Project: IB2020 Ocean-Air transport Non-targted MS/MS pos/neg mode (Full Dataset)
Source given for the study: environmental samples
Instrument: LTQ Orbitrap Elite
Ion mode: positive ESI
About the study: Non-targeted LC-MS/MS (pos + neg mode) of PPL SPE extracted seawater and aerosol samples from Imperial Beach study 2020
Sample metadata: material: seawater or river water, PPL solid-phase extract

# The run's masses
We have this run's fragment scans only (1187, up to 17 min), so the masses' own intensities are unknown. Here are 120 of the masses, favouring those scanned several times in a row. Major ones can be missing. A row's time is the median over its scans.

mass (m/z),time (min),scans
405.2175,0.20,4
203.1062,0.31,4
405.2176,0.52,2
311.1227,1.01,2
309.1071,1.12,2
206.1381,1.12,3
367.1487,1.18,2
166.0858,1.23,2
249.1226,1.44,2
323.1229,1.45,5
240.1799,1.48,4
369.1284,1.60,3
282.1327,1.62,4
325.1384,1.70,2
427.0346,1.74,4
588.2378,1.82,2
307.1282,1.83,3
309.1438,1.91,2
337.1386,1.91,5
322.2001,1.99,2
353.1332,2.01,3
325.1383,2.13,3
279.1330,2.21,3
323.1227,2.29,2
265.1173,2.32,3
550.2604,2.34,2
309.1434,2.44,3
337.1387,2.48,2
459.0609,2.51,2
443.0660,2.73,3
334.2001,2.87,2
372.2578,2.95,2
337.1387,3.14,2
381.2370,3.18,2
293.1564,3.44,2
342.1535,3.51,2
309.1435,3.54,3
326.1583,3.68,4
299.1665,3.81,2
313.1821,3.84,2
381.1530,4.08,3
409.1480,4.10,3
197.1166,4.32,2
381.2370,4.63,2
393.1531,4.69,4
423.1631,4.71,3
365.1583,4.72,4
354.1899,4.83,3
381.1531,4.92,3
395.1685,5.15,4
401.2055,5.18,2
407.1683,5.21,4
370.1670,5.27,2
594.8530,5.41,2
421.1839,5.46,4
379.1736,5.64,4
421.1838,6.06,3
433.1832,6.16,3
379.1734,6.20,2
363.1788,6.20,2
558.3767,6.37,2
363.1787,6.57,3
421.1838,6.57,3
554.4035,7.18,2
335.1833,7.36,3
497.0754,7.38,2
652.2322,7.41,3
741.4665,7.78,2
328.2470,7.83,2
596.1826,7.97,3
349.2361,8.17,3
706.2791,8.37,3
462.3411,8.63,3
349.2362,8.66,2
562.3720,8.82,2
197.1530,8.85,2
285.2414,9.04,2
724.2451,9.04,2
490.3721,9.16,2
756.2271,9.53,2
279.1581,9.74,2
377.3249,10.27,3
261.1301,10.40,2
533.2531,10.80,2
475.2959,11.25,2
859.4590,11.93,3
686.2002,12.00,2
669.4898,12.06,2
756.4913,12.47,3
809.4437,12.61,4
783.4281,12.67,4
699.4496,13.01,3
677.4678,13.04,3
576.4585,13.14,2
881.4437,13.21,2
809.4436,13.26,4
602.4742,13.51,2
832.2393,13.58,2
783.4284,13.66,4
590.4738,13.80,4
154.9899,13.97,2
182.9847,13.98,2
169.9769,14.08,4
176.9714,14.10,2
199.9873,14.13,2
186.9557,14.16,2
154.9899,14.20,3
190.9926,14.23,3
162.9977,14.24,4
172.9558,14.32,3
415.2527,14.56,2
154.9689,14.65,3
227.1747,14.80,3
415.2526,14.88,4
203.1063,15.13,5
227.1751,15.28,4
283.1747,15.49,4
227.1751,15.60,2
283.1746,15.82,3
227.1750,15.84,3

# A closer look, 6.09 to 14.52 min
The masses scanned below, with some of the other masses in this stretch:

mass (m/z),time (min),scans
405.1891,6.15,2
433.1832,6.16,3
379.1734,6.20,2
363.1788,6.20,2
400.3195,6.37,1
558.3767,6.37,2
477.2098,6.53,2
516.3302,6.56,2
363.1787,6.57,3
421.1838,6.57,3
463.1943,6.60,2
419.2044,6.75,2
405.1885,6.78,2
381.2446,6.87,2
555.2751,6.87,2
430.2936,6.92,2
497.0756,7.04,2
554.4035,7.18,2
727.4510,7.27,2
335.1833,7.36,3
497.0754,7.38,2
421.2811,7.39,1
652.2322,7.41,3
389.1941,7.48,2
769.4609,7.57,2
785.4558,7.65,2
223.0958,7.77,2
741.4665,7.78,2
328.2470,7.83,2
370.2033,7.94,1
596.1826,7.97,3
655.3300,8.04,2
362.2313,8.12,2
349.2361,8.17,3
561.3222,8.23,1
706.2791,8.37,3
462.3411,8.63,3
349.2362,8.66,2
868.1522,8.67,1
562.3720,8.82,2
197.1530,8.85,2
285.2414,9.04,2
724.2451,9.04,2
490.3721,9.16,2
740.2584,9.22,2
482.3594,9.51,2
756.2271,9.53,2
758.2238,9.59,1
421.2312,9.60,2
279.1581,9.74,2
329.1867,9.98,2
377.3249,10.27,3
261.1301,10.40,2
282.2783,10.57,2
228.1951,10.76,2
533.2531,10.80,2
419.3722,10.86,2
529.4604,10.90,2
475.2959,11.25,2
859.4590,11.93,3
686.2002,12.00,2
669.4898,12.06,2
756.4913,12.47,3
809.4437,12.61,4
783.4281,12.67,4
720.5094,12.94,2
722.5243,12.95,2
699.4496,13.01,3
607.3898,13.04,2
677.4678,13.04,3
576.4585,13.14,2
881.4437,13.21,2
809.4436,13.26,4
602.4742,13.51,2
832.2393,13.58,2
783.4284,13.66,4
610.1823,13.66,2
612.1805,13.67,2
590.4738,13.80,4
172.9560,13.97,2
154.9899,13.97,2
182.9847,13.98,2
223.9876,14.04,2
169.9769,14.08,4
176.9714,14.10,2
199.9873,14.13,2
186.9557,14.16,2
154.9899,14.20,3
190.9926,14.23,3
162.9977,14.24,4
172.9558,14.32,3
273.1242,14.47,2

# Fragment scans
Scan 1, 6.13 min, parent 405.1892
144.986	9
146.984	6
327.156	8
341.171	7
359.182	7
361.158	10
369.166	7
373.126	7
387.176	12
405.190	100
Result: Ion C22H29O7+, likely [M+H]+ of C22H28O7; structure open.

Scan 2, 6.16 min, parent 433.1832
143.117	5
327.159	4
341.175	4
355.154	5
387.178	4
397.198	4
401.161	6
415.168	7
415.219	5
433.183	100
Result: The ion is C23H29O8+. A better scan would help confirm this.

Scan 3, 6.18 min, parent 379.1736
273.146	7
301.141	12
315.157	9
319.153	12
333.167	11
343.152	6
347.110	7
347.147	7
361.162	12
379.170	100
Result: Formula candidates: C20H27O7+ 0.93. If right, neutral C20H26O7, [M+H]+. If C20H27O7+: fragment formulas: 361.162 C20H25O6+, 347.147 C19H23O6+, 343.152 C20H23O5+, 333.167 C19H25O5+, 319.153 C18H23O5+, 315.157 C19H23O4+, 301.141 C18H21O4+, 273.146 C17H21O3+. Neutral losses: H2O to 361.162, CH2O2 to 333.167, C2H4O2 to 319.153, CH2O2 + H2O to 315.157.

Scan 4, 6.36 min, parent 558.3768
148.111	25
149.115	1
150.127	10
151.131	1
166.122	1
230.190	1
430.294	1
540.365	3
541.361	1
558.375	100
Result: Neutral losses: H2O to 540.365. Fragments with one fitting formula: 150.127 C10H16N+, 148.111 C10H14N+.

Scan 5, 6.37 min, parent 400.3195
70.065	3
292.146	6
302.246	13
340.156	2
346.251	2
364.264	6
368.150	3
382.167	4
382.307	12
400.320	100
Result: Best ion formula, uncertain: C26H42NO2+.

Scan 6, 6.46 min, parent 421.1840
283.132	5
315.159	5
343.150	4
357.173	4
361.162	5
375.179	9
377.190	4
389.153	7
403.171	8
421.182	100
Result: The ion is C22H29O8+.

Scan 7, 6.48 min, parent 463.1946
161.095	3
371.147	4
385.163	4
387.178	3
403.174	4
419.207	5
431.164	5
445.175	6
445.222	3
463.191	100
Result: Best ion formula, uncertain: C24H31O9+.

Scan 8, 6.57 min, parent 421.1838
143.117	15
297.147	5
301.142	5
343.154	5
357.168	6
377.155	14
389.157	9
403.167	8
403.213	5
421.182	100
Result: Ion C22H29O8+, likely [M+H]+ of C22H28O8; structure open.

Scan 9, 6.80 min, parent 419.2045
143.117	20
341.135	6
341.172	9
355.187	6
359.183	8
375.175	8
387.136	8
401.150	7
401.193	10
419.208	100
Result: Neutral losses: H2O to 401.193, C2H4O2 to 359.183, CH2O2 + H2O to 355.187. Fragments with one fitting formula: 143.117 C7H15N2O+.

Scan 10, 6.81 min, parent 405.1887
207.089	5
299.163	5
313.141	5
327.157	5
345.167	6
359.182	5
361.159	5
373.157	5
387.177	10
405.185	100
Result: Formula candidates: C22H29O7+ 0.80. If right, neutral C22H28O7, [M+H]+. If C22H29O7+: assigned product ions: 387.177 C22H27O6+, 359.182 C21H27O5+, 345.167 C20H25O5+, 327.157 C20H23O4+, 313.141 C19H21O4+, 299.163 C19H23O3+. Neutral losses: H2O to 387.177, CH2O2 to 359.182, C2H4O2 to 345.167.

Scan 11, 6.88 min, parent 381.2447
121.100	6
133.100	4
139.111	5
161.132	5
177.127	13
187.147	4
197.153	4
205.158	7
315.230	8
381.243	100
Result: Formula candidates: C22H37O3S+ 0.41. Fragments with one fitting formula: 161.132 C12H17+, 139.111 C9H15O+, 133.100 C10H13+, 121.100 C9H13+.

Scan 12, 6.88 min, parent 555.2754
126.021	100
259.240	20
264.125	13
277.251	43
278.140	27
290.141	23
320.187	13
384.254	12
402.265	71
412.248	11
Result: Ion C24H47N2O8S2+, likely [M+H]+ of C24H46N2O8S2; structure open. Confidence 0.75.
Annotated peaks:
- 126.021 C2H8NO3S+
- 259.240 C19H31+
- 264.125 C11H22NO4S+
- 277.251 C19H33O+
- 278.140 C12H24NO4S+
- 290.141 C13H24NO4S+
- 320.187 C15H30NO4S+
- 384.254 C21H38NO3S+
- 402.265 C21H40NO4S+
- 412.248 C22H38NO4S+

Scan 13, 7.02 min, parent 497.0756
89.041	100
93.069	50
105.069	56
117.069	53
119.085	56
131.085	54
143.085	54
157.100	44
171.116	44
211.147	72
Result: Fragments with one fitting formula: 171.116 C13H15+, 157.100 C12H13+, 143.085 C11H11+, 131.085 C10H11+, 119.085 C9H11+, 117.069 C9H9+, 105.069 C8H9+, 93.069 C7H9+.

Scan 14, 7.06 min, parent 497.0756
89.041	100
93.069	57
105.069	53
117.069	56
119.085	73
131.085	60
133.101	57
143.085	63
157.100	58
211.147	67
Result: Fragments with one fitting formula: 157.100 C12H13+, 143.085 C11H11+, 131.085 C10H11+, 119.085 C9H11+, 117.069 C9H9+, 105.069 C8H9+, 93.069 C7H9+.

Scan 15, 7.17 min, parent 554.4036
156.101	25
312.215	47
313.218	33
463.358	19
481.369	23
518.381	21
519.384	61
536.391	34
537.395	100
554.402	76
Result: Ion C31H56NO7+, likely [M+H]+ of C31H55NO7; structure open.

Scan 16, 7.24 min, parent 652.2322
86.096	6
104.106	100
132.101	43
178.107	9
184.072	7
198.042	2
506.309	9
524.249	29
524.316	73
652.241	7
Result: Fragments with one fitting formula: 132.101 C6H14NO2+, 104.106 C5H14NO+, 86.096 C5H12N+. Possible markers: 104.106 (choline).

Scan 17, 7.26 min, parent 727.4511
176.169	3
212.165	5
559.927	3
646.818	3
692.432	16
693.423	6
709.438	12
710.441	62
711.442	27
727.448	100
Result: Best ion formula, uncertain: C41H63N2O9+. A better scan would help confirm this.

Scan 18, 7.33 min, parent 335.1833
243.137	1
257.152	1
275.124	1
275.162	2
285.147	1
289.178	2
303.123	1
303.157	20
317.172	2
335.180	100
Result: Formula candidates: C19H27O5+ 0.84. If C19H27O5+: fragments: 317.172 C19H25O4+, 303.157 C18H23O4+, 289.178 C18H25O3+, 285.147 C18H21O3+, 275.162 C17H23O3+, 257.152 C17H21O2+, 243.137 C16H19O2+. Neutral losses: H2O to 317.172, CH4O to 303.157.

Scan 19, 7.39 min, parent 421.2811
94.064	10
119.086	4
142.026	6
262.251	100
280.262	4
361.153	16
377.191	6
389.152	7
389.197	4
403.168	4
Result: Ion C20H42N2O5P+, likely [M+H]+ of C20H41N2O5P; structure open. Confidence 0.91. Class: Organic phosphoric acids and derivatives. A better scan would help confirm this.
Structure candidates for C20H41N2O5P [M+H]+, most likely first:
- CCCCCCCCCC=CCCC=CC(O)C(N)COP(=O)(O)OCCN (in silico): 0.14
- not listed: 0.86
Annotated peaks:
- 94.064 C6H8N+
- 119.086 C9H11+
- 142.026 C2H9NO4P+
- 262.251 C18H32N+
- 280.262 C18H34NO+

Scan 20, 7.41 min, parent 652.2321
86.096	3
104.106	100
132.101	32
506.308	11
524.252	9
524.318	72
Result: Fragments with one fitting formula: 132.101 C6H14NO2+, 104.106 C5H14NO+. Possible markers: 104.106 (choline).

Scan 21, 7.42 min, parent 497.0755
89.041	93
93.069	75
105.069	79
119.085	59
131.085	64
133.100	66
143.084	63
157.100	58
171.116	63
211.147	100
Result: Fragments with one fitting formula: 171.116 C13H15+, 157.100 C12H13+, 143.084 C11H11+, 133.100 C10H13+, 131.085 C10H11+, 119.085 C9H11+, 93.069 C7H9+.

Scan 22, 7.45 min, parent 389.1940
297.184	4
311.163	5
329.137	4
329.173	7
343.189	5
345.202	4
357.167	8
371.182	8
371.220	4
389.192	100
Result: The ion is C22H29O6+. Confidence 1.00.
Annotated peaks:
- 297.184 C20H25O2+
- 311.163 C20H23O3+
- 329.137 C19H21O5+
- 329.173 C20H25O4+
- 357.167 C21H25O5+
- 389.192 C22H29O6+ precursor

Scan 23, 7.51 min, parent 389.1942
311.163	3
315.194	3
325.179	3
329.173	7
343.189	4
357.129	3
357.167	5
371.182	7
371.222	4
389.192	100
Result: Ion C22H29O6+, likely [M+H]+ of C22H28O6; structure open. Confidence 0.71.
Structure candidates for C22H28O6 [M+H]+, most likely first:
- Quassin, COC1=CC(C)C2CC3OC(=O)CC4C(C)=C(OC)C(=O)C(C2(C)C1=O)C34C: 0.44
- COC1=CC(C)C2CC3OC(=O)C=C4C(C)C5OCOC5C(C43C)C2(C)C1=O: 0.08
- CCCC=C1C(OC)=CC(=O)OC12Cc1oc(=O)cc(OC)c1C(CCC)C2: 0.03
- not listed: 0.45
Annotated peaks:
- 311.163 C20H23O3+
- 315.194 C20H27O3+
- 329.173 C20H25O4+
- 343.189 C21H27O4+
- 357.167 C21H25O5+
- 389.192 C22H29O6+ precursor

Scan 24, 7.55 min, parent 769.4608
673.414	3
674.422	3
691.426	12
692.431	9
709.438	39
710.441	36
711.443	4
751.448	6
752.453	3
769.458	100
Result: Neutral losses: H2O to 751.448, C2H4O2 to 709.438.

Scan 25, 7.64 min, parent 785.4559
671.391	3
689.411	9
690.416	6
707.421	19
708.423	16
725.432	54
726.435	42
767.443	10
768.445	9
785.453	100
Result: Neutral losses: H2O to 767.443, C2H4O2 to 725.432.

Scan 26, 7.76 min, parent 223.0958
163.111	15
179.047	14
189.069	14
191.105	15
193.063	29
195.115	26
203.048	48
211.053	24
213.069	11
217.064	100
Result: The ion is C12H15O4+. A better scan would help confirm this.

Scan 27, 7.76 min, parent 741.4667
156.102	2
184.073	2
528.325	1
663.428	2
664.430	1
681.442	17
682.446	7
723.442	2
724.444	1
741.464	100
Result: Best ion formula, uncertain: C45H66NaO7+. A better scan would help confirm this.

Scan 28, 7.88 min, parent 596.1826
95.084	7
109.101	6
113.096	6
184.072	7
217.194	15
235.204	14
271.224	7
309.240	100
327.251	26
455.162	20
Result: Neutral losses: C2H8NO4P to 455.162. Fragments with one fitting formula: 113.096 C7H13O+, 109.101 C8H13+, 95.084 C7H11+.

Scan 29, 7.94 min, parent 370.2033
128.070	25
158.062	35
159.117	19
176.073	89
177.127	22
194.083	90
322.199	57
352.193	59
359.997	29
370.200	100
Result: Neutral losses: CH4S to 322.199. Fragments with one fitting formula: 128.070 C6H10NO2+.

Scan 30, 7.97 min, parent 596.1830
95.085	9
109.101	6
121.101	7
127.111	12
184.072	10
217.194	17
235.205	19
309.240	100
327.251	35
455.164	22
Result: Neutral losses: C2H8NO4P to 455.164. Fragments with one fitting formula: 127.111 C8H15O+, 121.101 C9H13+, 109.101 C8H13+, 95.085 C7H11+.

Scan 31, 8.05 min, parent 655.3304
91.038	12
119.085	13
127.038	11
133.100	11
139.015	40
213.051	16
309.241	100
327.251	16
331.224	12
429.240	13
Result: Best ion formula, uncertain: C33H51O13+.
Annotated peaks:
- 91.038 C3H7O3+
- 119.085 C9H11+
- 127.038 C6H7O3+
- 133.100 C10H13+
- 309.241 C19H33O3+
- 327.251 C19H35O4+
- 331.224 C21H31O3+

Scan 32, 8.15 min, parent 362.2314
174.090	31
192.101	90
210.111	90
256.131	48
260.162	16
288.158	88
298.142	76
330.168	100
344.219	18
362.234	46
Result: Ion C21H32NO4+, likely [M+H]+ of C21H31NO4; structure open. Confidence 0.73.
Annotated peaks:
- 174.090 C11H12NO+
- 192.101 C11H14NO2+
- 210.111 C11H16NO3+
- 260.162 C16H22NO2+
- 288.158 C17H22NO3+
- 344.219 C21H30NO3+
- 362.234 C21H32NO4+ precursor

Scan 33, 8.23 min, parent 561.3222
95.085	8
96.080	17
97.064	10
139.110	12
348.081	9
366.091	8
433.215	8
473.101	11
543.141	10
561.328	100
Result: Fragments with one fitting formula: 139.110 C9H15O+, 97.064 C6H9O+, 96.080 C6H10N+, 95.085 C7H11+.

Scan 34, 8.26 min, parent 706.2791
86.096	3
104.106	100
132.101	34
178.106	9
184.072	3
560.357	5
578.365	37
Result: Fragments with one fitting formula: 132.101 C6H14NO2+, 104.106 C5H14NO+. Possible markers: 104.106 (choline).

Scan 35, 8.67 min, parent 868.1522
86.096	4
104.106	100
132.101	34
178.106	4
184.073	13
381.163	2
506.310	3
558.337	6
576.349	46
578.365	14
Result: Fragments with one fitting formula: 132.101 C6H14NO2+, 104.106 C5H14NO+. Possible markers: 104.106 (choline).

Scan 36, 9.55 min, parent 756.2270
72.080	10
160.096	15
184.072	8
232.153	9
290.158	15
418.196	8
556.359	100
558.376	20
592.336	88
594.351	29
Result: Fragments with one fitting formula: 160.096 C7H14NO3+, 72.080 C4H10N+.

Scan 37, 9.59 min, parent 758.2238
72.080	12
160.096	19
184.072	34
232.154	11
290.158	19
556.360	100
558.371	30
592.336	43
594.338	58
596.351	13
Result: Fragments with one fitting formula: 160.096 C7H14NO3+, 72.080 C4H10N+.

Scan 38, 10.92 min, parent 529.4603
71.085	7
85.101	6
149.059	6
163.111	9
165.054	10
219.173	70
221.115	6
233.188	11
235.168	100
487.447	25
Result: Best ion formula, uncertain: C35H61O3+. Confidence 0.66.
Structure candidates for C35H60O3 [M+H]+, most likely first:
- CCCCCCCCCCCCCCCCCCOC(=O)C=Cc1cc(C(C)(C)C)c(O)c(C(C)(C)C)c1: 0.12
- not listed: 0.88
Annotated peaks:
- 71.085 C5H11+
- 85.101 C6H13+
- 149.059 C9H9O2+
- 163.111 C11H15O+
- 165.054 C9H9O3+
- 219.173 C15H23O+
- 221.115 C13H17O3+
- 233.188 C16H25O+
- 235.168 C15H23O2+
- 487.447 C33H59O2+

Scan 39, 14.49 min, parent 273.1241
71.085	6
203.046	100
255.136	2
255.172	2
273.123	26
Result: Best ion formula, uncertain: C15H22KO2+. This ion alone may not settle the call. Confidence 0.87.
Annotated peaks:
- 71.085 C5H11+
- 203.046 C10H12KO2+
- 273.123 C15H22KO2+ precursor

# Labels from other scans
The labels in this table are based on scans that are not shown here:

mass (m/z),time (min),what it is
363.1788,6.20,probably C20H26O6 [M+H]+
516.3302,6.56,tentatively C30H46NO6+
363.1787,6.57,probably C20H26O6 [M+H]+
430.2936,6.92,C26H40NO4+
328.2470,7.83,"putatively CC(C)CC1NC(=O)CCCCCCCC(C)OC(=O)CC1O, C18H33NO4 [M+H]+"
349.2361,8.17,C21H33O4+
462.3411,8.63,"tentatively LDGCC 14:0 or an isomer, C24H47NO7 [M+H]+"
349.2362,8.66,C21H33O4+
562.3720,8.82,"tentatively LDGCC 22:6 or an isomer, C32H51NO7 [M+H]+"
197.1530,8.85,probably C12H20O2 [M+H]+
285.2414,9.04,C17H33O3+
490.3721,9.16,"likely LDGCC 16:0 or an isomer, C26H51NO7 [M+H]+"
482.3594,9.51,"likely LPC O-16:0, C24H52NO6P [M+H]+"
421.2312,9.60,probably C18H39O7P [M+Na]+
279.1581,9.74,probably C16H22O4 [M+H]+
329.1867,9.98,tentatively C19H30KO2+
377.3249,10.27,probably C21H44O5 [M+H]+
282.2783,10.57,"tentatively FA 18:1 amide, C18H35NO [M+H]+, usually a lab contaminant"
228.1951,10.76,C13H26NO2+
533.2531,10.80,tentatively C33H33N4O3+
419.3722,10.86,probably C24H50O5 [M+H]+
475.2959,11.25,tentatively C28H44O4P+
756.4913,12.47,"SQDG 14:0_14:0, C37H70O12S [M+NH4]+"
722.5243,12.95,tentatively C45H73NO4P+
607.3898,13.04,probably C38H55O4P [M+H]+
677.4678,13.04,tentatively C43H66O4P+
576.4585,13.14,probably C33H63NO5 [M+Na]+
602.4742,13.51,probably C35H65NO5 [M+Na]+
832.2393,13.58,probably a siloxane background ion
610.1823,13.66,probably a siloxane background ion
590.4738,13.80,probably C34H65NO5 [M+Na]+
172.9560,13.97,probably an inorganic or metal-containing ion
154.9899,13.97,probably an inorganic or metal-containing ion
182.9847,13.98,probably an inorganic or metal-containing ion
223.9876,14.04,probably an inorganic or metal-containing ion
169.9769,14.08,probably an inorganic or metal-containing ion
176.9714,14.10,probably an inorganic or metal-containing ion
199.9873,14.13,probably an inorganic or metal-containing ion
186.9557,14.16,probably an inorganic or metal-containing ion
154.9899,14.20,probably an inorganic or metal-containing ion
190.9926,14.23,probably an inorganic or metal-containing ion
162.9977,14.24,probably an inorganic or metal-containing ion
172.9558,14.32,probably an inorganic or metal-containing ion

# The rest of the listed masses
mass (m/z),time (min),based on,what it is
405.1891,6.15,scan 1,probably C22H28O7 [M+H]+
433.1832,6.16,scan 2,probably C23H29O8+
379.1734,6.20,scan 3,not assigned
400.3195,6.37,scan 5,tentatively C26H42NO2+
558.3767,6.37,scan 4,not assigned
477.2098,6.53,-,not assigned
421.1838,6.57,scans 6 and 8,probably C22H28O8 [M+H]+
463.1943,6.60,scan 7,tentatively C24H31O9+
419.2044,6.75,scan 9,not assigned
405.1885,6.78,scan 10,not assigned
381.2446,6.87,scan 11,not assigned
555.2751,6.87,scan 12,probably C24H46N2O8S2 [M+H]+
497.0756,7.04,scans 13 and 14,not assigned
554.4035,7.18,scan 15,probably C31H55NO7 [M+H]+
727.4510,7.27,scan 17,tentatively C41H63N2O9+
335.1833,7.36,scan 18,not assigned
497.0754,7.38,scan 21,not assigned
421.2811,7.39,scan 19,probably C20H41N2O5P [M+H]+
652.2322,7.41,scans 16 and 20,not assigned
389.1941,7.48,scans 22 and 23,probably C22H28O6 [M+H]+
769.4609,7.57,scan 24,not assigned
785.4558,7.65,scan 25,not assigned
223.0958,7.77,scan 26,probably C12H15O4+
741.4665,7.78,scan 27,tentatively C45H66NaO7+
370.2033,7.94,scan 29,not assigned
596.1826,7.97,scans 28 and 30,not assigned
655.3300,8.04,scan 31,tentatively C33H51O13+
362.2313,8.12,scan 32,probably C21H31NO4 [M+H]+
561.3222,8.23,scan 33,not assigned
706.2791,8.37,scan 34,not assigned
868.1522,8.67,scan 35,not assigned
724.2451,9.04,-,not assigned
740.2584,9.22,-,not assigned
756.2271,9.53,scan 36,not assigned
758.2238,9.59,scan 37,not assigned
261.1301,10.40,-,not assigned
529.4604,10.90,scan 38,tentatively C35H61O3+
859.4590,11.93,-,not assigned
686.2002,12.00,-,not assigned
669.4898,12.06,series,"likely a PEG-type polymer or detergent, in a series with steps of C2H4O"
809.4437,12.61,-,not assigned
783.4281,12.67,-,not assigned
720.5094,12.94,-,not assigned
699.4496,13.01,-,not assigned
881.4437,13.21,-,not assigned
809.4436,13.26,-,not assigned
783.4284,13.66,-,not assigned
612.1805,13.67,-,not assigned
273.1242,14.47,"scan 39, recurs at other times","tentatively C15H22KO2+ (perhaps background, or a peak's tail)"